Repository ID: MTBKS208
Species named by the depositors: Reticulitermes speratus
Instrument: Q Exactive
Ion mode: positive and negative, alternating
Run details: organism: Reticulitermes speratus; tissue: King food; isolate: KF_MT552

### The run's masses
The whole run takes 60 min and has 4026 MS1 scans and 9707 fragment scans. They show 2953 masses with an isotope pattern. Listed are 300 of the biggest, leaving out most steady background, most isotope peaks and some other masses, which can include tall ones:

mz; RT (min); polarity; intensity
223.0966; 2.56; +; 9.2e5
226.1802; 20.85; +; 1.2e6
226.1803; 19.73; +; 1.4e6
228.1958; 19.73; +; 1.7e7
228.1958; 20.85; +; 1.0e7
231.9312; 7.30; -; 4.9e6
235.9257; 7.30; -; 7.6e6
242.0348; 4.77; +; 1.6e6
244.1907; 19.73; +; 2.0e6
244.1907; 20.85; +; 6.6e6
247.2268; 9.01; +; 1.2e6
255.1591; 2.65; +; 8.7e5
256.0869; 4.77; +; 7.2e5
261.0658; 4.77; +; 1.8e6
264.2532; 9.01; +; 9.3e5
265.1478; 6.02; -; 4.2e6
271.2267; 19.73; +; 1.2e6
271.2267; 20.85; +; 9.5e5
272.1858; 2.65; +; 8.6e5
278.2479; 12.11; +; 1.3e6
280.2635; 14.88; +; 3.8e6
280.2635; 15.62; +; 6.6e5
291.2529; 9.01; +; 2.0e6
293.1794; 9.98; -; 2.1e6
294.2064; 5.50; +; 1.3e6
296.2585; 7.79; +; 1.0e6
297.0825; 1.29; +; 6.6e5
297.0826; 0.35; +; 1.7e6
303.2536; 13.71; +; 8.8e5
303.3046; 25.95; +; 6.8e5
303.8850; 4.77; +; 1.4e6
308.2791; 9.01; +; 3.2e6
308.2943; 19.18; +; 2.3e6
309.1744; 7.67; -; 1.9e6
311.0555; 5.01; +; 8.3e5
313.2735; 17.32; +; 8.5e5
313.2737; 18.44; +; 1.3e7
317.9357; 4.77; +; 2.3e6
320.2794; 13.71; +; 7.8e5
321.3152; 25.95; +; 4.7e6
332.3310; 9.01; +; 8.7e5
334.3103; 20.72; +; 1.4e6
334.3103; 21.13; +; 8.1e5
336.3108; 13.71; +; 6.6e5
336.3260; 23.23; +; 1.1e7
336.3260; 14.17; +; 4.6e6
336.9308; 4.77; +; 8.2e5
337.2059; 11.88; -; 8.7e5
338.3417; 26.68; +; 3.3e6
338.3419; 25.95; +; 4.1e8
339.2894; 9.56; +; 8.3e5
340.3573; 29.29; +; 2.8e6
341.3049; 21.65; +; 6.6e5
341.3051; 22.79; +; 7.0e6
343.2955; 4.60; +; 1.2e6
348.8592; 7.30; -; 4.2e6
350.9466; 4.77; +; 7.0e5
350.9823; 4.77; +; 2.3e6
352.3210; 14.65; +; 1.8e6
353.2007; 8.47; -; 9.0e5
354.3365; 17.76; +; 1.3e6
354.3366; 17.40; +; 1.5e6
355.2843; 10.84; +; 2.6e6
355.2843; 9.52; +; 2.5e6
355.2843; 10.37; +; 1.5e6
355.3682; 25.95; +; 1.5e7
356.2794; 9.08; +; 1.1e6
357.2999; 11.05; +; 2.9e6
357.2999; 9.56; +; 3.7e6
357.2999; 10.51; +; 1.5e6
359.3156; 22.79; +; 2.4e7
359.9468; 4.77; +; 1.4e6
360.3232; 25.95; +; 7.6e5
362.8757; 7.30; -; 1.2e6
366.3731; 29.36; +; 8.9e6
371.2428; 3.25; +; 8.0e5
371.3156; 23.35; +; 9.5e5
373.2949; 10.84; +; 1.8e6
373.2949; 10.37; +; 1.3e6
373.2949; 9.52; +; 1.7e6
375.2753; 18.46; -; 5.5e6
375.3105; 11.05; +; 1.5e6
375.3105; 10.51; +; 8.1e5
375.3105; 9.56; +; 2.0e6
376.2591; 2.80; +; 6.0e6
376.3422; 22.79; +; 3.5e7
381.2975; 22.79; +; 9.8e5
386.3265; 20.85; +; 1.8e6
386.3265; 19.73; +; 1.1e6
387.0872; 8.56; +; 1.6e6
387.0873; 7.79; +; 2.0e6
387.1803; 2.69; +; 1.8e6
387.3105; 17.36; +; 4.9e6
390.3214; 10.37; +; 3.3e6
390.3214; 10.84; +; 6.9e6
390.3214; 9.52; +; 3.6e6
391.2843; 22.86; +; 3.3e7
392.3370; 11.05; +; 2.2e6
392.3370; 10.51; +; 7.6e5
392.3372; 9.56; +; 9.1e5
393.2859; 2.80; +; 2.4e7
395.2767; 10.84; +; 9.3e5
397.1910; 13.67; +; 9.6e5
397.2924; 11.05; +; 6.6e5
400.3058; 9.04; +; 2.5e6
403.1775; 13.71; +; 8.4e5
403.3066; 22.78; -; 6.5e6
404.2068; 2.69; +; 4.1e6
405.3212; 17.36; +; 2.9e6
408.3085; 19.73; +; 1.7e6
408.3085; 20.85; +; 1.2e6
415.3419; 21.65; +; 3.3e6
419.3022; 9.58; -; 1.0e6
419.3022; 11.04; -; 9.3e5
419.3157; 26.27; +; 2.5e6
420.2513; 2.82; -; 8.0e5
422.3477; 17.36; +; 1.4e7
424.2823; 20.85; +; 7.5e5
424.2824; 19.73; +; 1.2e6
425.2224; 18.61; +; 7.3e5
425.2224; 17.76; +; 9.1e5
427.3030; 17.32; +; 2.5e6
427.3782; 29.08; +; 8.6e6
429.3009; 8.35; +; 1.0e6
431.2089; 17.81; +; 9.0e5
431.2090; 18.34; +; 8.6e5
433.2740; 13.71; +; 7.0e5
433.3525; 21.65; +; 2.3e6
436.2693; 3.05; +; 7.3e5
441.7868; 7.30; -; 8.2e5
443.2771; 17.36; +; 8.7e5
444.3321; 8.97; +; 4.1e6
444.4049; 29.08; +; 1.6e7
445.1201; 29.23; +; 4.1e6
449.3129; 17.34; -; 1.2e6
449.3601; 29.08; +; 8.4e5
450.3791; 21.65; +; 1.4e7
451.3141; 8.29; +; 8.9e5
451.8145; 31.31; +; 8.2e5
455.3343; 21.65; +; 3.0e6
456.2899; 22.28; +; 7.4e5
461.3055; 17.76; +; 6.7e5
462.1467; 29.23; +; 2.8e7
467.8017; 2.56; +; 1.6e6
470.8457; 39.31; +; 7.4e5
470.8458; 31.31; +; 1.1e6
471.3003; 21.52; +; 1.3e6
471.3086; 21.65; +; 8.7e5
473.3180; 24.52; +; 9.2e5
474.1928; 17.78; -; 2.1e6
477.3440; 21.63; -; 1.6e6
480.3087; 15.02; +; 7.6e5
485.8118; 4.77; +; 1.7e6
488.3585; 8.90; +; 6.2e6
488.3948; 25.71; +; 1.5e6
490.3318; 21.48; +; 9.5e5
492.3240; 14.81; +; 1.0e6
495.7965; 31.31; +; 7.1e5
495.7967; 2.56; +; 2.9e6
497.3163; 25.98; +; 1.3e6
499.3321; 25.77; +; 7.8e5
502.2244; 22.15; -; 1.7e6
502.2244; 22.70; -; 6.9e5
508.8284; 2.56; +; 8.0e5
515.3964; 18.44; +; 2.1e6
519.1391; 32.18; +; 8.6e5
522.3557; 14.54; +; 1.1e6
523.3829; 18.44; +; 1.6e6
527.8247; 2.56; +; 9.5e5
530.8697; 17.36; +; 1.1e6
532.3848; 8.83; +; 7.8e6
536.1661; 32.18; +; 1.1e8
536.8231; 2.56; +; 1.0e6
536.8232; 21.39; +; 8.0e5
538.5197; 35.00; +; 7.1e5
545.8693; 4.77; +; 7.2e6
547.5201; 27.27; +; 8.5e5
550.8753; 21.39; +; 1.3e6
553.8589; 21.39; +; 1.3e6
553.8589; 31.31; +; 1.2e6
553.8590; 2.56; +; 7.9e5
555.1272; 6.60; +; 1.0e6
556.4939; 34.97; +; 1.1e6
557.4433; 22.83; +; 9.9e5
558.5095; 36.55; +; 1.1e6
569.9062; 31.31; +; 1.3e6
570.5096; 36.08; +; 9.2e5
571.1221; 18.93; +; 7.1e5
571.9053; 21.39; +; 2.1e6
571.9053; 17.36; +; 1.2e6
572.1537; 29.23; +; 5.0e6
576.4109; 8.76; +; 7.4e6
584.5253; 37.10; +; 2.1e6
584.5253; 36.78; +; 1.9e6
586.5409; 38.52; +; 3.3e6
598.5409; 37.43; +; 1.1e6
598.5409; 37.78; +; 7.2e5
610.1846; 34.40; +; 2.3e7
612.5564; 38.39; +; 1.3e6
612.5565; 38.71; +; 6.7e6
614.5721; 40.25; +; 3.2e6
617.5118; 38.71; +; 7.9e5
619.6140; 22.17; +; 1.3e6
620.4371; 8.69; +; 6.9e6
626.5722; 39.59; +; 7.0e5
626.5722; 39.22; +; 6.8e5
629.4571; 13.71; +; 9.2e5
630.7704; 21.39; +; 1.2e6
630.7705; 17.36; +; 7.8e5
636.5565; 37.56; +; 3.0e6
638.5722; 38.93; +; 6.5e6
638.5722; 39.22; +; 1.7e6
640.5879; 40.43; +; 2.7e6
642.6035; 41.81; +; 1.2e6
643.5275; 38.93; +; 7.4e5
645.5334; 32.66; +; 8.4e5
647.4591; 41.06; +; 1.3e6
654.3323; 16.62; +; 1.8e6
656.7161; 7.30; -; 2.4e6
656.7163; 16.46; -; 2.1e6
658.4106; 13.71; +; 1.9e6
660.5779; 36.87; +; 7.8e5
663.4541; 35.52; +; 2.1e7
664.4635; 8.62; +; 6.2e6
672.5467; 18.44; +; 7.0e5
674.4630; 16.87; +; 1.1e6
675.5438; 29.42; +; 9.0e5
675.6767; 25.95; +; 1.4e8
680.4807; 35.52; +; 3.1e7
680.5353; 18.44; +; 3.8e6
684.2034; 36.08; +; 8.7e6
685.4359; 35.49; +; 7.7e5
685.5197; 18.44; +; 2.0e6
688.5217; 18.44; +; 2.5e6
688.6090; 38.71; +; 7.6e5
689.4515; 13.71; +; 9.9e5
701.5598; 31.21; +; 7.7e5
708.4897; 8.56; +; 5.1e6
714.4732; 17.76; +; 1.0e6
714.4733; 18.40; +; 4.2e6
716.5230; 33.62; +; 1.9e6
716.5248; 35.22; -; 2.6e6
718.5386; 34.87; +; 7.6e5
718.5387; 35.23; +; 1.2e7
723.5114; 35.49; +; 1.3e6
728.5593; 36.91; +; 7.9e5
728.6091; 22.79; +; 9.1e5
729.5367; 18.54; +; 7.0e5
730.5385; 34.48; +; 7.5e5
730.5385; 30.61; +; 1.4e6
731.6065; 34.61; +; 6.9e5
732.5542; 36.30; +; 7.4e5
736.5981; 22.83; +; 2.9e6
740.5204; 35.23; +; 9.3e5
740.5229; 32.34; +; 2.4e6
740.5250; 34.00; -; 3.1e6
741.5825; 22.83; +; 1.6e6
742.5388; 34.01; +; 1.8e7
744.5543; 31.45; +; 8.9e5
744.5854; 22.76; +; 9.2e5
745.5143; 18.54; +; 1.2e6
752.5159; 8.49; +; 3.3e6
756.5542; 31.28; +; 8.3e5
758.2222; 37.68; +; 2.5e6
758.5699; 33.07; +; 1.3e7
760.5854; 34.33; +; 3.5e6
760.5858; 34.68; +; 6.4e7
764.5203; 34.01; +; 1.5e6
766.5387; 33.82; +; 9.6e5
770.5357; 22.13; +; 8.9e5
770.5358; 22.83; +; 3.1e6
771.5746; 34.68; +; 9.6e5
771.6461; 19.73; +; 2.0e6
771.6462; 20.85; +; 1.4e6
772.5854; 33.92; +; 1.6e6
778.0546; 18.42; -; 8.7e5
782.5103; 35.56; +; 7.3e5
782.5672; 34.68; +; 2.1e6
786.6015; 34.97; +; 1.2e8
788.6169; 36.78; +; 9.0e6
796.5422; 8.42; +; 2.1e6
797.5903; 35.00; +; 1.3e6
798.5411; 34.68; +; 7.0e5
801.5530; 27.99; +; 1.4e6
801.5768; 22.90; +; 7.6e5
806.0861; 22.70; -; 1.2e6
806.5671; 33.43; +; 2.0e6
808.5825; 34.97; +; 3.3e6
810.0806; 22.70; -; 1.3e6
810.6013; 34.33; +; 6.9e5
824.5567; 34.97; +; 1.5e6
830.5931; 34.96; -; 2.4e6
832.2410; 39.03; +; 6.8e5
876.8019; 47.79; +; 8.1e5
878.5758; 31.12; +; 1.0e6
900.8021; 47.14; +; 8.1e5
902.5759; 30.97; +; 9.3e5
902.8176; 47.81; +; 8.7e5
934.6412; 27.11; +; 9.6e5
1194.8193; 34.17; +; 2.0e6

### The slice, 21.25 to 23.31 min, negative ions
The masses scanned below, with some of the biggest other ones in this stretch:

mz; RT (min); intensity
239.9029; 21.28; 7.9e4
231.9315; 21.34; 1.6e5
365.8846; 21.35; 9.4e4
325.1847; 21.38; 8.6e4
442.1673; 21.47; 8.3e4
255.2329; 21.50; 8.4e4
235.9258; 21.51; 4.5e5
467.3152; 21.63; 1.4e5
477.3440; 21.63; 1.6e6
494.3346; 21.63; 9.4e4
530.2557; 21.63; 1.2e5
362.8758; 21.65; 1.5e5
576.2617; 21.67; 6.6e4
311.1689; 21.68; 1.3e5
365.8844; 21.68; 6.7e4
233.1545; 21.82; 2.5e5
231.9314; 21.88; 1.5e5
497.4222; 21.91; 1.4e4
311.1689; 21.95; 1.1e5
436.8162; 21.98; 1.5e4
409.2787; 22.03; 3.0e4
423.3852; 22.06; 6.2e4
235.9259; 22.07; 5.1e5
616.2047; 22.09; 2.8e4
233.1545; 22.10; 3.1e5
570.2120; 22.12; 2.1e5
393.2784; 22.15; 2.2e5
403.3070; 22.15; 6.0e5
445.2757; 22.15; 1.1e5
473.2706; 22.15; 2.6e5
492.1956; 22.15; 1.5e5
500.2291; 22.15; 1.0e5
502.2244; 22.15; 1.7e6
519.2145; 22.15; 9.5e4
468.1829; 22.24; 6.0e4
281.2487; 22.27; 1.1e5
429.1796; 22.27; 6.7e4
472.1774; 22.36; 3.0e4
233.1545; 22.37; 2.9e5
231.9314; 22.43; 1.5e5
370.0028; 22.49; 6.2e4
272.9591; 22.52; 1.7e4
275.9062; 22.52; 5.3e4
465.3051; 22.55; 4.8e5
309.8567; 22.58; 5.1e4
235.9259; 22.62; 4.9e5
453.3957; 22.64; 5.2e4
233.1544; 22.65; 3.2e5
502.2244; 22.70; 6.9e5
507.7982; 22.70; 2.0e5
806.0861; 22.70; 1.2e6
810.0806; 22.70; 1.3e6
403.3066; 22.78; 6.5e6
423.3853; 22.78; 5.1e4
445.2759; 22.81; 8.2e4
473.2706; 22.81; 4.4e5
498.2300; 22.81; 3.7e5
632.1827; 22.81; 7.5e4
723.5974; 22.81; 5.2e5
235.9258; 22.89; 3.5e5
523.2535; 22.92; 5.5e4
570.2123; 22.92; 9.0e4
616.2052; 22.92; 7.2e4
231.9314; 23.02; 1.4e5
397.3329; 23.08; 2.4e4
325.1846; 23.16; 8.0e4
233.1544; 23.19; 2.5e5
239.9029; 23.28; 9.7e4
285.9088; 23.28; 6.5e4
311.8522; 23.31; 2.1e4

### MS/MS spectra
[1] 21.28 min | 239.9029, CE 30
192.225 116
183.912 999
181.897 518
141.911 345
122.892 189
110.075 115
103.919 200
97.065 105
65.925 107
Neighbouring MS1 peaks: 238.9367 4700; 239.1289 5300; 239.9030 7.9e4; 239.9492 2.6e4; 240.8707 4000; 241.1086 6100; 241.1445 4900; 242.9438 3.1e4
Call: Reads as inorganic or metal-containing ion. Confidence 0.80.

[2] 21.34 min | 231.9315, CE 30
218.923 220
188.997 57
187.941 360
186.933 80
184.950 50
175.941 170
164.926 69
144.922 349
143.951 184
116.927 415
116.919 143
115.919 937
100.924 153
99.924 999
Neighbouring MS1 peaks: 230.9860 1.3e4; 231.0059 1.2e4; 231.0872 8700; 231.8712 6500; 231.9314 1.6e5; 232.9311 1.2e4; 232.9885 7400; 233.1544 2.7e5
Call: Reads as inorganic or metal-containing ion. Confidence 0.80.

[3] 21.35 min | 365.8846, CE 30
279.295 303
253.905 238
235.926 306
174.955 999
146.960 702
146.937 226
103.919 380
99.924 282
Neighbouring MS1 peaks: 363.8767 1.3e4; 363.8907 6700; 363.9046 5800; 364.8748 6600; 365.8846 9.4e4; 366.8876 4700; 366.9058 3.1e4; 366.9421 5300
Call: Reads as inorganic or metal-containing ion. Confidence 0.80.

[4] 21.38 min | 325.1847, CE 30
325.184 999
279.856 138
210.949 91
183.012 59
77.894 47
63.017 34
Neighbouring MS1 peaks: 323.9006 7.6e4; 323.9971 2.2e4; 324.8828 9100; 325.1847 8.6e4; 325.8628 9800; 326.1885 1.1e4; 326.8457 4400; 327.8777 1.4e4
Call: Ion formula probably C18H29O3S-. The call may need more than this one scan.

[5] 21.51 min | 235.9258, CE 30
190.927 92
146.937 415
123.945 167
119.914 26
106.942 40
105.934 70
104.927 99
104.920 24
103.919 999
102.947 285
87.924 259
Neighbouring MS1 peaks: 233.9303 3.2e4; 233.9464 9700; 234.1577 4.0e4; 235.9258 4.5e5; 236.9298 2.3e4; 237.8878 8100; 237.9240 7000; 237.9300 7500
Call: Reads as inorganic or metal-containing ion. Confidence 0.80.

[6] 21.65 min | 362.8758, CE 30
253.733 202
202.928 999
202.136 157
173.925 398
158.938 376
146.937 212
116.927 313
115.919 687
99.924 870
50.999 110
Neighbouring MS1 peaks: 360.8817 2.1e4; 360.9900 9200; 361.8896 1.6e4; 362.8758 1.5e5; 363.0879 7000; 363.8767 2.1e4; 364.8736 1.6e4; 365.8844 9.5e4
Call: Reads as inorganic or metal-containing ion. Confidence 0.80.

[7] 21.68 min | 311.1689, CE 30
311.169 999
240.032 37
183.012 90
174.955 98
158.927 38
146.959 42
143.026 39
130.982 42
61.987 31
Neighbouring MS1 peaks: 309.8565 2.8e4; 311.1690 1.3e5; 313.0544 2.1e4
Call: Ion formula probably C17H27O3S-. The call may need more than this one scan.

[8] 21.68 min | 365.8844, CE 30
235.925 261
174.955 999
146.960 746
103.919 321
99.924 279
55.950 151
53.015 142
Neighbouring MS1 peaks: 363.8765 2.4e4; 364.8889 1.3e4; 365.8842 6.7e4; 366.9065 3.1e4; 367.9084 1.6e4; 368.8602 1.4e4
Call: Reads as inorganic or metal-containing ion. Confidence 0.80.

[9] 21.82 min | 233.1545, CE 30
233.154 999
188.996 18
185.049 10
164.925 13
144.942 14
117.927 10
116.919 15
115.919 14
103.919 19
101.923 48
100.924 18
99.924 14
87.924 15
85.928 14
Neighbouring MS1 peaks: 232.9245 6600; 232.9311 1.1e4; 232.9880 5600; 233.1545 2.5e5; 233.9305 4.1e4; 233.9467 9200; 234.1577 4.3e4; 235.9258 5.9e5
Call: Reads as inorganic or metal-containing ion. Confidence 0.80.

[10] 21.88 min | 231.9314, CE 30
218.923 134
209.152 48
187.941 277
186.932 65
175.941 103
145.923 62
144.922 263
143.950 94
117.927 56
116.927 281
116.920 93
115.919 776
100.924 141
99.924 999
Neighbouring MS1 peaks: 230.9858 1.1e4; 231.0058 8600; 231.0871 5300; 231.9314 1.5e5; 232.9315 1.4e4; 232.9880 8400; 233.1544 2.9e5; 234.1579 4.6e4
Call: Reads as inorganic or metal-containing ion. Confidence 0.80.

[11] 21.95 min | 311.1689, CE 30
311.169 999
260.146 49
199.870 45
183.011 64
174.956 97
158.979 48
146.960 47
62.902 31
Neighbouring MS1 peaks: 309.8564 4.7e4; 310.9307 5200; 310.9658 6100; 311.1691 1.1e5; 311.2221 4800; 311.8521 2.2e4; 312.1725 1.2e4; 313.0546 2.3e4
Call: Ion formula probably C17H27O3S-. The call may need more than this one scan.

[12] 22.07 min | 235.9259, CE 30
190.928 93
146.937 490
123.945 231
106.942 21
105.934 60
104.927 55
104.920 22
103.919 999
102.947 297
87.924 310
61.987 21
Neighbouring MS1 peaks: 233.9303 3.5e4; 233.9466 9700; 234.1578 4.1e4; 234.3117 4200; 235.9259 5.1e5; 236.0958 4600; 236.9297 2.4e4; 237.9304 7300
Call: Reads as inorganic or metal-containing ion. Confidence 0.80.

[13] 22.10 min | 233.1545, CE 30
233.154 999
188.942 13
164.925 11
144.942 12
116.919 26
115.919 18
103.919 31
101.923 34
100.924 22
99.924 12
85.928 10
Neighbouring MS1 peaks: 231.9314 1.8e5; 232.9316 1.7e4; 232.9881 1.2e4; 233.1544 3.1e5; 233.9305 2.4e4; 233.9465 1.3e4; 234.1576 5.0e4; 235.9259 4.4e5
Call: Reads as inorganic or metal-containing ion. Confidence 0.80.

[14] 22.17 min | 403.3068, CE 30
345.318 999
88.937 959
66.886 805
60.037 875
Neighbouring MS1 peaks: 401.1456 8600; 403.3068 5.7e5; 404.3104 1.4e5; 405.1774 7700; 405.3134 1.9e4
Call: Ion formula probably C22H43O6-. Much of the strong signal is not assigned to this ion.

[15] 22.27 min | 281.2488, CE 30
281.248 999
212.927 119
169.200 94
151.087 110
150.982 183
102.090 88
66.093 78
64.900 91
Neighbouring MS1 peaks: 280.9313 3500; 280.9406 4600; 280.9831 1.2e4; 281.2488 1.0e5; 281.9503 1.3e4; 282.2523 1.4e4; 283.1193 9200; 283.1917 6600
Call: Ion formula probably C18H33O2-.

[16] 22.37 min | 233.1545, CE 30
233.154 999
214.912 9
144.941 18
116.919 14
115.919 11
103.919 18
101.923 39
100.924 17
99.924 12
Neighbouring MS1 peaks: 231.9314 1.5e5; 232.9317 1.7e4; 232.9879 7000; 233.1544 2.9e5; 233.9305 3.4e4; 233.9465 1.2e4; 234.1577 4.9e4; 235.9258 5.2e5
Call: Reads as inorganic or metal-containing ion. Confidence 0.80.

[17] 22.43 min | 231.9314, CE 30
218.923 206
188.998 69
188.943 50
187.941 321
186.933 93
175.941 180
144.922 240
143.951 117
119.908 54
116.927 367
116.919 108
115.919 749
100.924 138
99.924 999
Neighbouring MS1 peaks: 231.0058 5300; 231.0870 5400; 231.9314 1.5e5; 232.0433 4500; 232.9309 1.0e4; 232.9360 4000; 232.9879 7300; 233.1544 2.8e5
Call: Reads as inorganic or metal-containing ion. Confidence 0.80.

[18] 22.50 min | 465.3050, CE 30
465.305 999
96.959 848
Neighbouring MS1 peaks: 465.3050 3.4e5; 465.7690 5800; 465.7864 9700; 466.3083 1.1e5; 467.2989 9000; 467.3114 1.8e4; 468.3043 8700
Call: The ion is C27H45O4S-.

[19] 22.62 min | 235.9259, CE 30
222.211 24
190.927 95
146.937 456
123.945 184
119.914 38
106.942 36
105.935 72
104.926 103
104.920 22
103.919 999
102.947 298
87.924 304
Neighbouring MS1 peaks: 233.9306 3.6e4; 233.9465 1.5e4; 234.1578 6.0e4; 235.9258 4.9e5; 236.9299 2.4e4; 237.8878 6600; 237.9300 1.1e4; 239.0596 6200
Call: Reads as inorganic or metal-containing ion. Confidence 0.80.

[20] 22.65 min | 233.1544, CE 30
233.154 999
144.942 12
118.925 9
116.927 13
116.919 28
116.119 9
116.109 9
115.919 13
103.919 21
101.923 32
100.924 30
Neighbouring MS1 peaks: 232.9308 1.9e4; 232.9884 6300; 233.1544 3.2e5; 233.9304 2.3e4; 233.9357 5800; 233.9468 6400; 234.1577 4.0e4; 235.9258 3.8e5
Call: Reads as inorganic or metal-containing ion. Confidence 0.80.

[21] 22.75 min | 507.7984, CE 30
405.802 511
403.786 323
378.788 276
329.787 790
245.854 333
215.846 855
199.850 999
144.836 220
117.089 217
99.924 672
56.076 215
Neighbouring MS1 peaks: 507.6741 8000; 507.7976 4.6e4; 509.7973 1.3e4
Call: Reads as inorganic or metal-containing ion. Confidence 0.80.

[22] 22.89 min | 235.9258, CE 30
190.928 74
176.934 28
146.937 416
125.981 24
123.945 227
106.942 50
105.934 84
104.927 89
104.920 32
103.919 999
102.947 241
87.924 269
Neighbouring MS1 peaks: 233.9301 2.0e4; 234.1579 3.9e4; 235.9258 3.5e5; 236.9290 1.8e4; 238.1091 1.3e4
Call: Reads as inorganic or metal-containing ion. Confidence 0.80.

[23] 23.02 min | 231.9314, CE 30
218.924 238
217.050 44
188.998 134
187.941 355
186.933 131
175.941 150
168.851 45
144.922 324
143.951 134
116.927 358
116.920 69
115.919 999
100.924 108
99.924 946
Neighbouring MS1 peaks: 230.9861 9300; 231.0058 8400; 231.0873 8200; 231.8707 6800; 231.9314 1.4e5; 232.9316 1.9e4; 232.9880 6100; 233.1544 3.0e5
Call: Reads as inorganic or metal-containing ion. Confidence 0.80.

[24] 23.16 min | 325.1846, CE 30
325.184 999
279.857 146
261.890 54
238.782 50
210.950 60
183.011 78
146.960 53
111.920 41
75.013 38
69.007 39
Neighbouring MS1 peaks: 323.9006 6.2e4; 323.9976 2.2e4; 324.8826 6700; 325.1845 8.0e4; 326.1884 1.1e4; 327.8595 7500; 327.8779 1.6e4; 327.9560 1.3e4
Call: Ion formula probably C18H29O3S-. The call may need more than this one scan.

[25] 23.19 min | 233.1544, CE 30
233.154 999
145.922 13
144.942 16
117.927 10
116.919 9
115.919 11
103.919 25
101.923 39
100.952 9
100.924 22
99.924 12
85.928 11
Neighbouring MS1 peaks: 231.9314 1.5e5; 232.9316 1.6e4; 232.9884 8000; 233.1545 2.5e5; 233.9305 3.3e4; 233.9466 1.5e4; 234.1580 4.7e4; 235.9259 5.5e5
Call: Reads as inorganic or metal-containing ion. Confidence 0.80.

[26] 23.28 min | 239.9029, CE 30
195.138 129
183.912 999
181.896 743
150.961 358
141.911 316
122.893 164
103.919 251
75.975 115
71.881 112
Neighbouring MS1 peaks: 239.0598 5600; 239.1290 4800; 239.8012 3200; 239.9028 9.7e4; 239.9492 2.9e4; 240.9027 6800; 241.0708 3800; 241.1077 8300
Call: Reads as inorganic or metal-containing ion. Confidence 0.80.

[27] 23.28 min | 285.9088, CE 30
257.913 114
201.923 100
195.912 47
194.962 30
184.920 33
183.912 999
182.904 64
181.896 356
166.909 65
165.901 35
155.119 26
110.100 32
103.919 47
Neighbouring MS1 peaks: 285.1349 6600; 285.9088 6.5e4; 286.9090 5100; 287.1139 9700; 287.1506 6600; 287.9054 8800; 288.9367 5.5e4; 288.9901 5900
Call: Reads as inorganic or metal-containing ion. Confidence 0.80.

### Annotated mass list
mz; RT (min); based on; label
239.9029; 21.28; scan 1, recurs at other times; probably an inorganic or metal-containing ion (perhaps background, or a peak's tail)
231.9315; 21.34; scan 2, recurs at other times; probably an inorganic or metal-containing ion (perhaps background, or a peak's tail)
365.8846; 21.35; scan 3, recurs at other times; probably an inorganic or metal-containing ion (perhaps background, or a peak's tail)
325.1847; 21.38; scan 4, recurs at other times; tentatively C18H29O3S- (perhaps background, or a peak's tail)
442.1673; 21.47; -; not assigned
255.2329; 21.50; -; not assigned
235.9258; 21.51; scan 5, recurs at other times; probably an inorganic or metal-containing ion (perhaps background, or a peak's tail)
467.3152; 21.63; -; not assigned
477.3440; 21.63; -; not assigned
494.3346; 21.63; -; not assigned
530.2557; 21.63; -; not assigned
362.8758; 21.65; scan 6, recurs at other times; probably an inorganic or metal-containing ion (perhaps background, or a peak's tail)
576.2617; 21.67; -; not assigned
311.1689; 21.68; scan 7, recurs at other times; tentatively C17H27O3S- (perhaps background, or a peak's tail)
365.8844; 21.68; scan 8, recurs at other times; probably an inorganic or metal-containing ion (perhaps background, or a peak's tail)
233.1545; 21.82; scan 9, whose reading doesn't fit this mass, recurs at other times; not assigned (perhaps background, or a peak's tail)
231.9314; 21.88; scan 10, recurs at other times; probably an inorganic or metal-containing ion (perhaps background, or a peak's tail)
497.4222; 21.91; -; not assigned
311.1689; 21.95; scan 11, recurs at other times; tentatively C17H27O3S- (perhaps background, or a peak's tail)
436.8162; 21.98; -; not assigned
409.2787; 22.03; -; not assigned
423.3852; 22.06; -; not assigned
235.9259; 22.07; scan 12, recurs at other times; probably an inorganic or metal-containing ion (perhaps background, or a peak's tail)
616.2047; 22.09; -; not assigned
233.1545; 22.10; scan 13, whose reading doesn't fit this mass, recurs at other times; not assigned (perhaps background, or a peak's tail)
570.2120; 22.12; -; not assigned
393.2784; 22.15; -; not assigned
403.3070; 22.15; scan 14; tentatively C22H43O6- (the spectrum may be mixed)
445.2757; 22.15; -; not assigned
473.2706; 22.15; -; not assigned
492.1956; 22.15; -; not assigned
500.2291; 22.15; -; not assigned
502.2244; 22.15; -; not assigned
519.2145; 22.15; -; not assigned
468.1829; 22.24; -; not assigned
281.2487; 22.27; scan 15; tentatively C18H33O2-
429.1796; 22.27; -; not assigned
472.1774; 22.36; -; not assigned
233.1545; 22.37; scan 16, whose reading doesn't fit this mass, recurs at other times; not assigned (perhaps background, or a peak's tail)
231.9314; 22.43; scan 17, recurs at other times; probably an inorganic or metal-containing ion (perhaps background, or a peak's tail)
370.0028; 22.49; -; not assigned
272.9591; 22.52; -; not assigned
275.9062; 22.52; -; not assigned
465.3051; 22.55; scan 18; probably C27H45O4S-
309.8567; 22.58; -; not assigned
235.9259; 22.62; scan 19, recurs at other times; probably an inorganic or metal-containing ion (perhaps background, or a peak's tail)
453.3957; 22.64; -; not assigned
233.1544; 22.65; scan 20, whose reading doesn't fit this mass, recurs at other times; not assigned (perhaps background, or a peak's tail)
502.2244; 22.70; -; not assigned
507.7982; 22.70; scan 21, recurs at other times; probably an inorganic or metal-containing ion (perhaps background, or a peak's tail)
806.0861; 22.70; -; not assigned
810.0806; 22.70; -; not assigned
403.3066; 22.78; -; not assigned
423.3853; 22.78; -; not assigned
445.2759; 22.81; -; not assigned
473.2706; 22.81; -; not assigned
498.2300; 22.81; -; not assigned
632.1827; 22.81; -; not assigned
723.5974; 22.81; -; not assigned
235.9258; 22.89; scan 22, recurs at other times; probably an inorganic or metal-containing ion (perhaps background, or a peak's tail)
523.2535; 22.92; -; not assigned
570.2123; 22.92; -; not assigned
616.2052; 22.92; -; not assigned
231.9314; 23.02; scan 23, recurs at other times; probably an inorganic or metal-containing ion (perhaps background, or a peak's tail)
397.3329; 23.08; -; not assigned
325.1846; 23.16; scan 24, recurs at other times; tentatively C18H29O3S- (perhaps background, or a peak's tail)
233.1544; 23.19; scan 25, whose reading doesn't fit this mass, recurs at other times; not assigned (perhaps background, or a peak's tail)
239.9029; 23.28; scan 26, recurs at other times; probably an inorganic or metal-containing ion (perhaps background, or a peak's tail)
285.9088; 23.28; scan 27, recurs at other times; probably an inorganic or metal-containing ion (perhaps background, or a peak's tail)
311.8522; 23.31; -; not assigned